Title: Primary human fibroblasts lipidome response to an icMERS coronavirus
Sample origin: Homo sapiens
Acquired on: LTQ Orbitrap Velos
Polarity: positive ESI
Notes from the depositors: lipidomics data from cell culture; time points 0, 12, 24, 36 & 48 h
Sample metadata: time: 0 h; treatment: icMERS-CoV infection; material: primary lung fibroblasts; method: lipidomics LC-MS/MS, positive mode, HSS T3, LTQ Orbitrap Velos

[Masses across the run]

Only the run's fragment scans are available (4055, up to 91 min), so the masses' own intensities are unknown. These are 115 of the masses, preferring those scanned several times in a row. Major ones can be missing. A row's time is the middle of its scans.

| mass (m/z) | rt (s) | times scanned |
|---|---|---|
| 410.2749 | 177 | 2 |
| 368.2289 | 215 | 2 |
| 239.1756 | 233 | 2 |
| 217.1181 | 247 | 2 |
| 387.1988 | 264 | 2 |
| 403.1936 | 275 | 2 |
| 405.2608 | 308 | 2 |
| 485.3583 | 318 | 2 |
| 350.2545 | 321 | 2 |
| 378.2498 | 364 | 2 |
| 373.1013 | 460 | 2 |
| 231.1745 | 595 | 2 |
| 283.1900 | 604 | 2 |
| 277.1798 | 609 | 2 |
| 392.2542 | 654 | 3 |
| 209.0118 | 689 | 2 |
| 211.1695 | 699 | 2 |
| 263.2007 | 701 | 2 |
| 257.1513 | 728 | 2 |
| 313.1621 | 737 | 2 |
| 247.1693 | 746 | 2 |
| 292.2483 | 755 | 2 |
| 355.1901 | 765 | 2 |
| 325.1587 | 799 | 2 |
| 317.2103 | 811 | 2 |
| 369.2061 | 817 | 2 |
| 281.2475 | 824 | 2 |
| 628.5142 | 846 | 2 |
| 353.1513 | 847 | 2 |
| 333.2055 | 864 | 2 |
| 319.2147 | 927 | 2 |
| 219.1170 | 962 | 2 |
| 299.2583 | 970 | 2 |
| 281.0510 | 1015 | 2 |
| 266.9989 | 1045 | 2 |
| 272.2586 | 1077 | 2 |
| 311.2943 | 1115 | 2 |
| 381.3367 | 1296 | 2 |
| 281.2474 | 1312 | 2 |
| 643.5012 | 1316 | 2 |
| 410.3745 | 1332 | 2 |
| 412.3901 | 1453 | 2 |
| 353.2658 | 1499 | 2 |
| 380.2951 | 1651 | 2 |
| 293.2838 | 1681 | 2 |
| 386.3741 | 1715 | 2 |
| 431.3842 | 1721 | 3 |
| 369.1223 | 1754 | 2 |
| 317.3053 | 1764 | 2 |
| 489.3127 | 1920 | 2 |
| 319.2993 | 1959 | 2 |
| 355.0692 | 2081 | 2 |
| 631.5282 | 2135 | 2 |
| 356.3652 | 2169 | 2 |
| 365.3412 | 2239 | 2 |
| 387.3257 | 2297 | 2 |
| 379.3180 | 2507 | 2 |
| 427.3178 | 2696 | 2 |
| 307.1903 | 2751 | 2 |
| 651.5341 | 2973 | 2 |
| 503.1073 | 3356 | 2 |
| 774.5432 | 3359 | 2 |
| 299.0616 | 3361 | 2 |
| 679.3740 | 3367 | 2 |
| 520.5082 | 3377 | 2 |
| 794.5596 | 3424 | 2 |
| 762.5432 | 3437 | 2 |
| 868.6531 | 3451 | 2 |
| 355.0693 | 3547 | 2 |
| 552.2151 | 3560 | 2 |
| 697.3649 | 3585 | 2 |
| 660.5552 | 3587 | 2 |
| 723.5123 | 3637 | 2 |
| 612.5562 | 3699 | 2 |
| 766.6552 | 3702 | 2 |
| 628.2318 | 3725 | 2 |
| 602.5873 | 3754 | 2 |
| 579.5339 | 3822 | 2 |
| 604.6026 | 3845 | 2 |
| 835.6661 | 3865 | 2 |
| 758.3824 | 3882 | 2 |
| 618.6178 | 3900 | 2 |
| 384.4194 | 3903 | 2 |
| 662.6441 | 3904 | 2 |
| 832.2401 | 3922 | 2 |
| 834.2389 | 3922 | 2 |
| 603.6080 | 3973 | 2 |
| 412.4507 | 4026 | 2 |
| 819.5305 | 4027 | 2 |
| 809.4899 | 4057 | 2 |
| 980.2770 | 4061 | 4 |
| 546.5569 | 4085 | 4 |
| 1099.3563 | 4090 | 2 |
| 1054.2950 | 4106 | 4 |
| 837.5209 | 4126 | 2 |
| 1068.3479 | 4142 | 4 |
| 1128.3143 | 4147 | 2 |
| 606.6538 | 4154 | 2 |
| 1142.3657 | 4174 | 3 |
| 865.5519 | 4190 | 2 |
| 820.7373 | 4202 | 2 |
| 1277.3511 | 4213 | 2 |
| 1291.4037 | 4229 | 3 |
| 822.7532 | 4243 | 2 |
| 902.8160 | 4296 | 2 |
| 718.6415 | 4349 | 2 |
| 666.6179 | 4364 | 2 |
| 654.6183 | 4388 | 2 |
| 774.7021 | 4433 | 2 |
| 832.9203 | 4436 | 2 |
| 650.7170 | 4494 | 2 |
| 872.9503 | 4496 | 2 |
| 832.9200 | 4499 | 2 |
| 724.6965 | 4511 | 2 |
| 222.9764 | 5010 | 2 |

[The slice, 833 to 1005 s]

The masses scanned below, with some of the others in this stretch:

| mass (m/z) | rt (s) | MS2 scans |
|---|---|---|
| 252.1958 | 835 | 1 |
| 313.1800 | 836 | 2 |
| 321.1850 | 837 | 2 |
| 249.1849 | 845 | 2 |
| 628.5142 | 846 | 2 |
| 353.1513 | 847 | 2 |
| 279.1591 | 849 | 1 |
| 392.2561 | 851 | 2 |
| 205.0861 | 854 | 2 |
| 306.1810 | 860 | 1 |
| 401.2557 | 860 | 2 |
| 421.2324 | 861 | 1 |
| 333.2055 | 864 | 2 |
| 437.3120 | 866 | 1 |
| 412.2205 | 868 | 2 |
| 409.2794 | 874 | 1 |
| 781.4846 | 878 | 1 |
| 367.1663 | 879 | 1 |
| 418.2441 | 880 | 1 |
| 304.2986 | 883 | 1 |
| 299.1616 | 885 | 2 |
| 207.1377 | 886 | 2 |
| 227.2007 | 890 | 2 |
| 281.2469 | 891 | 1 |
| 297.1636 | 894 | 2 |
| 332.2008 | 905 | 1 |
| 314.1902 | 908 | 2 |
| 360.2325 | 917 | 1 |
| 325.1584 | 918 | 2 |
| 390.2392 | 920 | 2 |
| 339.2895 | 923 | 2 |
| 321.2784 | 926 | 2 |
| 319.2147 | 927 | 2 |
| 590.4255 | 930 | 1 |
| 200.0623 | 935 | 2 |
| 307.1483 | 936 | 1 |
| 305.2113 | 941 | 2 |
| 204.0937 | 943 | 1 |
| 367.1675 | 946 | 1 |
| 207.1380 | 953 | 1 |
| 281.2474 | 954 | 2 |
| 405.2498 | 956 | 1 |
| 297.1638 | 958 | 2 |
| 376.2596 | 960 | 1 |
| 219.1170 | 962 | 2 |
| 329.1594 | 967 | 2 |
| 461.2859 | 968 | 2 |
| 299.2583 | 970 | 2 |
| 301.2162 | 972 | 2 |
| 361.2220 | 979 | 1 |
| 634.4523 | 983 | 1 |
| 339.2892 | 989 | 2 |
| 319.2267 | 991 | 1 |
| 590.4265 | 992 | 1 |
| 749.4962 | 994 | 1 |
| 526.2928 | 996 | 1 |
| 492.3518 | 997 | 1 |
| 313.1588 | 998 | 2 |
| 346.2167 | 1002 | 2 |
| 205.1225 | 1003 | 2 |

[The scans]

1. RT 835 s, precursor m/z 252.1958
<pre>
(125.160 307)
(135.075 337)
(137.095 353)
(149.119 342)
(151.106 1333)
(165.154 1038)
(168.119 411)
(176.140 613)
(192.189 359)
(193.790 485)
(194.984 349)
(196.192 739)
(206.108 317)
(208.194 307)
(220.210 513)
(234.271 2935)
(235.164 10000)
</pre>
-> Best ion formula, uncertain: C15H26NO2+. Some main peaks are unassigned, so the spectrum may be mixed.

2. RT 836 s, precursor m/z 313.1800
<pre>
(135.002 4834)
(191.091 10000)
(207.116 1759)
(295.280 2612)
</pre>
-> Composition C20H25O3+; not identified further. A better scan would help confirm this. Some main peaks are unassigned, so the spectrum may be mixed.

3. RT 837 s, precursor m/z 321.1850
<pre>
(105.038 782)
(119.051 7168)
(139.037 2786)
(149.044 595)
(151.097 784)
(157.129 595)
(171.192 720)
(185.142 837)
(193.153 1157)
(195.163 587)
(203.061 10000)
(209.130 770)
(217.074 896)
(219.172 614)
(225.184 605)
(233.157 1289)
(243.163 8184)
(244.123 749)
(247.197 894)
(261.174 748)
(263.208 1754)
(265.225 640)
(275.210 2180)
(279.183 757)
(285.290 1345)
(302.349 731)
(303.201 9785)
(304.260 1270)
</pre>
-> Composition C22H25O2+; not identified further. A better scan would help confirm this. Some main peaks are unassigned, so the spectrum may be mixed.

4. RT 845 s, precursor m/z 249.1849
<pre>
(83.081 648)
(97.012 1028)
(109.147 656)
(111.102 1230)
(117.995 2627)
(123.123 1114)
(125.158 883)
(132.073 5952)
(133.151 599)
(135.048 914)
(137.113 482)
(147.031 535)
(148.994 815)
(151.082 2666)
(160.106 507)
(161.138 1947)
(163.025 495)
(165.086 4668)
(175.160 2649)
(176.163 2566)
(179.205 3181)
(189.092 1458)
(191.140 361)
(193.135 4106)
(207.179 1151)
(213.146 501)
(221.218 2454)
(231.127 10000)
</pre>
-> Composition C16H25O2+; not identified further. A better scan would help confirm this. Some main peaks are unassigned, so the spectrum may be mixed.

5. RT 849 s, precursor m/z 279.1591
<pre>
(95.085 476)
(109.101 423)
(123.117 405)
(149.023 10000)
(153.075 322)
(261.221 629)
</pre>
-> Tentatively Dibutyl phthalate, CCCCOC(=O)c1ccccc1C(=O)OCCCC or a related isomer (C16H22O4, [M+H]+). Class: Benzene and substituted derivatives.
Annotated peaks:
- 95.085: C7H11+
- 109.101: C8H13+
- 123.117: C9H15+
- 149.023: C8H5O3+

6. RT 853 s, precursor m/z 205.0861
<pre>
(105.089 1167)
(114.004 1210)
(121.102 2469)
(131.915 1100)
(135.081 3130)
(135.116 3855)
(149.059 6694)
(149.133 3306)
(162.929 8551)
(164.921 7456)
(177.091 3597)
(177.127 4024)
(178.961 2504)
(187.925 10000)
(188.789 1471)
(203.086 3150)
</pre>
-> Best ion formula, uncertain: C12H13O3+. This spectrum alone may not be enough to confirm it.

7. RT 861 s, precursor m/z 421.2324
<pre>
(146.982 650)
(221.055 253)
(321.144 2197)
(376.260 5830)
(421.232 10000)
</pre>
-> Composition C18H39NaO7P+; not identified further.

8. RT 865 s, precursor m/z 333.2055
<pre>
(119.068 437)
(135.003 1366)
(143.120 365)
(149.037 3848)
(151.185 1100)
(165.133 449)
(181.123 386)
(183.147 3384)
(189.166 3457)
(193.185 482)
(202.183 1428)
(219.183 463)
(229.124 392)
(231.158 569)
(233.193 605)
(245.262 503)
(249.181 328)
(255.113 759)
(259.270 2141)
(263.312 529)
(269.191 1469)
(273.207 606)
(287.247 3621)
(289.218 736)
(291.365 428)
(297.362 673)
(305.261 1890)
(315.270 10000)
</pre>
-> Best ion formula, uncertain: C20H29O4+. Some main peaks are unassigned, so the spectrum may be mixed.

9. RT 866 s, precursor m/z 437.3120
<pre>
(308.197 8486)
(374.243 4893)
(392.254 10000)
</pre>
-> Best ion formula, uncertain: C23H41N4O4+.
Annotated peaks:
- 308.197: C16H26N3O3+
- 374.243: C21H32N3O3+
- 392.254: C21H34N3O4+

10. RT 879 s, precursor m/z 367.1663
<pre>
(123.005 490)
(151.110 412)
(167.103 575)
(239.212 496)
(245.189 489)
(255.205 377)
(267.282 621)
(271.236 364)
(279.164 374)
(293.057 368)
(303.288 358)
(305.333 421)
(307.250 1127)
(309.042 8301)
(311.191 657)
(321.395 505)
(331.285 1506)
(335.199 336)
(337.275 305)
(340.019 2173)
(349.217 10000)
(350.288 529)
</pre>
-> Best ion formula, uncertain: C22H19N6+. A better scan would help confirm this. Some main peaks are unassigned, so the spectrum may be mixed.

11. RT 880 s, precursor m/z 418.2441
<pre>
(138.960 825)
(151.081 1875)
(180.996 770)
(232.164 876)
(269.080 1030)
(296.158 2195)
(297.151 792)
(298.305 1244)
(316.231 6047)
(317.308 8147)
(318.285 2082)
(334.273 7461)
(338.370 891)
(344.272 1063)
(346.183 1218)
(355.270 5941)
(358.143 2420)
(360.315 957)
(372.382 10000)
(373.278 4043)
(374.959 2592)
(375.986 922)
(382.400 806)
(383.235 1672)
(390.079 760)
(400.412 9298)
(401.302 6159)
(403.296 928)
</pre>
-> Best ion formula, uncertain: C21H32N5O4+. A better scan would help confirm this. Some main peaks are unassigned, so the spectrum may be mixed.

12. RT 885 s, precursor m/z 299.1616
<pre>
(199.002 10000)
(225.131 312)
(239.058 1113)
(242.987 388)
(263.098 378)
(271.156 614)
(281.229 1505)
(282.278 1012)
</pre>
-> Composition C12H28O6P+; not identified further. A better scan would help confirm this. Some main peaks are unassigned, so the spectrum may be mixed.

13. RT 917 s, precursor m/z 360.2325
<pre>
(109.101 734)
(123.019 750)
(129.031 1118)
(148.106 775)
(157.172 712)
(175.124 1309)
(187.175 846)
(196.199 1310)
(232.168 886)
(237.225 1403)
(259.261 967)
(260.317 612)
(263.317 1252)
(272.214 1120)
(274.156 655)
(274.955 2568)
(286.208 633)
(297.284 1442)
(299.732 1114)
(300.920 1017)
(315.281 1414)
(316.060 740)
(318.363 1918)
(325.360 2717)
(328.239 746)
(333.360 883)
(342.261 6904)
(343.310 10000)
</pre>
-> Low-mass fragments fit 123.019 C5H3N2O2+, 109.101 C8H13+. No formula scored well. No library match.

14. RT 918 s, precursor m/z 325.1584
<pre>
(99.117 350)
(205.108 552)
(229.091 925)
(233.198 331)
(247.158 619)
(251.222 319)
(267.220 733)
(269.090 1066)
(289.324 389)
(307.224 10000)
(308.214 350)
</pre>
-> Best ion formula, uncertain: C24H21O+. A better scan would help confirm this. Some main peaks are unassigned, so the spectrum may be mixed.

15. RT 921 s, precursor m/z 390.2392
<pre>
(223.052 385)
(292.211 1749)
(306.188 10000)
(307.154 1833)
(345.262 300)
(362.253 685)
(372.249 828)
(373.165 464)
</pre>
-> Composition C21H32N3O4+; not identified further. A better scan would help confirm this.

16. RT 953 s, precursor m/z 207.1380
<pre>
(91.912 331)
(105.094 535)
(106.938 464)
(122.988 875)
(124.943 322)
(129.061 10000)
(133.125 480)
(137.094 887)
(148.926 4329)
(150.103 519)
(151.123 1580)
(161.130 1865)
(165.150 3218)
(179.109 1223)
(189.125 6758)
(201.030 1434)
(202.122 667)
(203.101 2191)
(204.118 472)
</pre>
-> Best ion formula, uncertain: C13H19O2+. This spectrum alone may not be enough to confirm it. Some main peaks are unassigned, so the spectrum may be mixed.

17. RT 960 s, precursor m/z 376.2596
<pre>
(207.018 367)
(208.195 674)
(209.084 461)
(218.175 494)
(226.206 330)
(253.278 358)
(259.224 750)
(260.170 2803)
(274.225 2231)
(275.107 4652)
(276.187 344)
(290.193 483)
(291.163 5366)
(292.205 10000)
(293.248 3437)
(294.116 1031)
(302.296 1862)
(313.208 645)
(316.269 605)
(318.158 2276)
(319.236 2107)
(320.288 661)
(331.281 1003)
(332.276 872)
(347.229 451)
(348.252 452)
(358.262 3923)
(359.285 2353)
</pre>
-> Best ion formula, uncertain: C21H34N3O3+. A better scan would help confirm this.

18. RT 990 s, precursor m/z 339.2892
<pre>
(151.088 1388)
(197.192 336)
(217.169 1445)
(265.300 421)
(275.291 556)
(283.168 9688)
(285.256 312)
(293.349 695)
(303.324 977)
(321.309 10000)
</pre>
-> Composition C21H39O3+; not identified further. A better scan would help confirm this. Some main peaks are unassigned, so the spectrum may be mixed.

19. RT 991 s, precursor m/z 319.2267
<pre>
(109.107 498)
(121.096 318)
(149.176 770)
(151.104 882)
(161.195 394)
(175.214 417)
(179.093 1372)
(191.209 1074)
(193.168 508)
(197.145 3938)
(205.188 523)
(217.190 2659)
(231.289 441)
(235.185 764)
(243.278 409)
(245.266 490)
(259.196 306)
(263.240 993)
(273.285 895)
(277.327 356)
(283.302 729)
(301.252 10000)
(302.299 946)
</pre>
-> Best ion formula, uncertain: C20H31O3+. Some main peaks are unassigned, so the spectrum may be mixed.

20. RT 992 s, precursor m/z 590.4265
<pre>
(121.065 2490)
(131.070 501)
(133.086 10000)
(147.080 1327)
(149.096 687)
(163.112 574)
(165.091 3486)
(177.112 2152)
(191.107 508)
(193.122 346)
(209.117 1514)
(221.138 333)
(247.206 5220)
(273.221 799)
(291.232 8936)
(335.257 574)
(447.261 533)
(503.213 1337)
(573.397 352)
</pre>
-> Tentatively CCCCCCCCCc1ccc(OCCOCCOCCOCCOCCOCCOCCOCCO)cc1 or a related isomer (C31H56O9, [M+NH4]+).
Structure candidates for C31H56O9 [M+NH4]+, most likely first:
- CCCCCCCCCc1ccc(OCCOCCOCCOCCOCCOCCOCCOCCO)cc1, p=0.32
- CCCCCCC(C)(C)c1ccc(OCCOCCOCCOCCOCCOCCOCCOCCO)cc1, p=0.06
- CCC(C)CCC(CC)c1ccc(OCCOCCOCCOCCOCCOCCOCCOCCO)cc1, p=0.04
- CCCCC(CCCC)c1ccc(OCCOCCOCCOCCOCCOCCOCCOCCO)cc1, p=0.04
- CCCCCC(C)(CC)c1ccc(OCCOCCOCCOCCOCCOCCOCCOCCO)cc1, p=0.03
- other, p=0.51
Annotated peaks:
- 121.065: C8H9O+
- 131.070: C6H11O3+
- 147.080: C10H11O+
- 149.096: C10H13O+
- 163.112: C11H15O+
- 165.091: C10H13O2+
- 191.107: C12H15O2+
- 209.117: C12H17O3+
- 247.206: C17H27O+
- 273.221: C19H29O+
- 291.232: C19H31O2+

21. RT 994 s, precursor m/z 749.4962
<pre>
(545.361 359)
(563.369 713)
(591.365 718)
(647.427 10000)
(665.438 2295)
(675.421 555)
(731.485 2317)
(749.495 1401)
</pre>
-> Neutral losses: H2O to 731.485. Ranked ion formulas (unconfirmed): C39H74O11P+ 0.61; C44H70NaO8+ 0.23; C41H69N2O10+ 0.13. The first would be C39H73O11P as [M+H]+. Assuming C39H74O11P+: assigned ions: 731.485 C39H72O10P+, 675.421 C35H64O10P+, 665.438 C34H66O10P+, 647.427 C34H64O9P+, 591.365 C30H56O9P+, 563.369 C29H56O8P+. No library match.

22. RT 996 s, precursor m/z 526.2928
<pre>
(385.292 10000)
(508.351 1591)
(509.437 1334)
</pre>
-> Best ion formula, uncertain: C27H45NO7P+. A better scan would help confirm this.

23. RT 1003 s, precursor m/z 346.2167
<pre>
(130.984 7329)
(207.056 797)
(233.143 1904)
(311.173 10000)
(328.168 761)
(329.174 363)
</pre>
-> Best ion formula, uncertain: C24H28NO+. A better scan would help confirm this. Some main peaks are unassigned, so the spectrum may be mixed.

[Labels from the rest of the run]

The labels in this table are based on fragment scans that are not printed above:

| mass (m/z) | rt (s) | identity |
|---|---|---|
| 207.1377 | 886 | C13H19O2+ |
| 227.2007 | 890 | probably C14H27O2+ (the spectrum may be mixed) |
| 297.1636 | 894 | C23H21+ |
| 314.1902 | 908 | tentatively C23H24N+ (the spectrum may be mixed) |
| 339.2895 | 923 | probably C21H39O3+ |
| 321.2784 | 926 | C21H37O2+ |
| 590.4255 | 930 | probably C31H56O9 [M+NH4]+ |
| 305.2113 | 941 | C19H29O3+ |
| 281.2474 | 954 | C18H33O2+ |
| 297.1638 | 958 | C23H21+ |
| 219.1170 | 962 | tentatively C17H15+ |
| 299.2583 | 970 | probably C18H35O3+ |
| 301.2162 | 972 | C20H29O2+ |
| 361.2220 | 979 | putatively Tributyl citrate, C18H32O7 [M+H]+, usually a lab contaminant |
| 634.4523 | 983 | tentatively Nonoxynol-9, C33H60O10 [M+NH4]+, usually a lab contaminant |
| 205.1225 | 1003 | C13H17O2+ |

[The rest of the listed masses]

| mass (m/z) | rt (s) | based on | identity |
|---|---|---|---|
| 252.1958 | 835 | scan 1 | tentatively C15H26NO2+ (the spectrum may be mixed) |
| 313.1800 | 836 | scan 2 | probably C20H25O3+ (the spectrum may be mixed) |
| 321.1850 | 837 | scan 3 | probably C22H25O2+ (the spectrum may be mixed) |
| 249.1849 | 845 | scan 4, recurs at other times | probably C16H25O2+ (the spectrum may be mixed) (perhaps background, or a peak's tail) |
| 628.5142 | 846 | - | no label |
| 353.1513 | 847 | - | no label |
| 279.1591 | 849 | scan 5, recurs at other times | tentatively Dibutyl phthalate or an isomer, C16H22O4 [M+H]+, usually a lab contaminant (perhaps background, or a peak's tail) |
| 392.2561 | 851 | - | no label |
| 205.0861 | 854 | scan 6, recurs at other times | tentatively C12H13O3+ (perhaps background, or a peak's tail) |
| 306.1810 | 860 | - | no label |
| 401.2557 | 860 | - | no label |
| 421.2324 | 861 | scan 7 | probably C18H39NaO7P+ |
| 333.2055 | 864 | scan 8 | tentatively C20H29O4+ (the spectrum may be mixed) |
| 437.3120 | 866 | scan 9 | tentatively C23H41N4O4+ |
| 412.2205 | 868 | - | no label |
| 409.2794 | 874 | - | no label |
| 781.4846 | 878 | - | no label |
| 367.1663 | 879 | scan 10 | tentatively C22H19N6+ (the spectrum may be mixed) |
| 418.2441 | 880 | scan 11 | tentatively C21H32N5O4+ (the spectrum may be mixed) |
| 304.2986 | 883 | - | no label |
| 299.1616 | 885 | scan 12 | probably C12H28O6P+ (the spectrum may be mixed) |
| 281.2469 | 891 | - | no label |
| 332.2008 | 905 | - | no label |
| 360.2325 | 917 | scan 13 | no label |
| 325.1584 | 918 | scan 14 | tentatively C24H21O+ (the spectrum may be mixed) |
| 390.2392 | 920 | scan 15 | probably C21H32N3O4+ |
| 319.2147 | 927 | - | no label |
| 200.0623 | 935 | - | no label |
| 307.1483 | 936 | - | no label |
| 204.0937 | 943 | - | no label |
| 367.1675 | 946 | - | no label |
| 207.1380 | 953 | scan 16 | tentatively C13H19O2+ (the spectrum may be mixed) |
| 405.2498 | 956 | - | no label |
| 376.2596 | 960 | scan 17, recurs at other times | tentatively C21H34N3O3+ (perhaps background, or a peak's tail) |
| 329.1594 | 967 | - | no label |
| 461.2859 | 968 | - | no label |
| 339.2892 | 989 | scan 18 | probably C21H39O3+ (the spectrum may be mixed) |
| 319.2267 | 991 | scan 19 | tentatively C20H31O3+ (the spectrum may be mixed) |
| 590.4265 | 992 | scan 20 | tentatively CCCCCCCCCc1ccc(OCCOCCOCCOCCOCCOCCOCCOCCO)cc1 or an isomer, C31H56O9 [M+NH4]+, usually a lab contaminant |
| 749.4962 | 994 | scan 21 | no label |
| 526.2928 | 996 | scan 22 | tentatively C27H45NO7P+ |
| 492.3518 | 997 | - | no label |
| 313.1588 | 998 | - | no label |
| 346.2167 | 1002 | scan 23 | tentatively C24H28NO+ (the spectrum may be mixed) |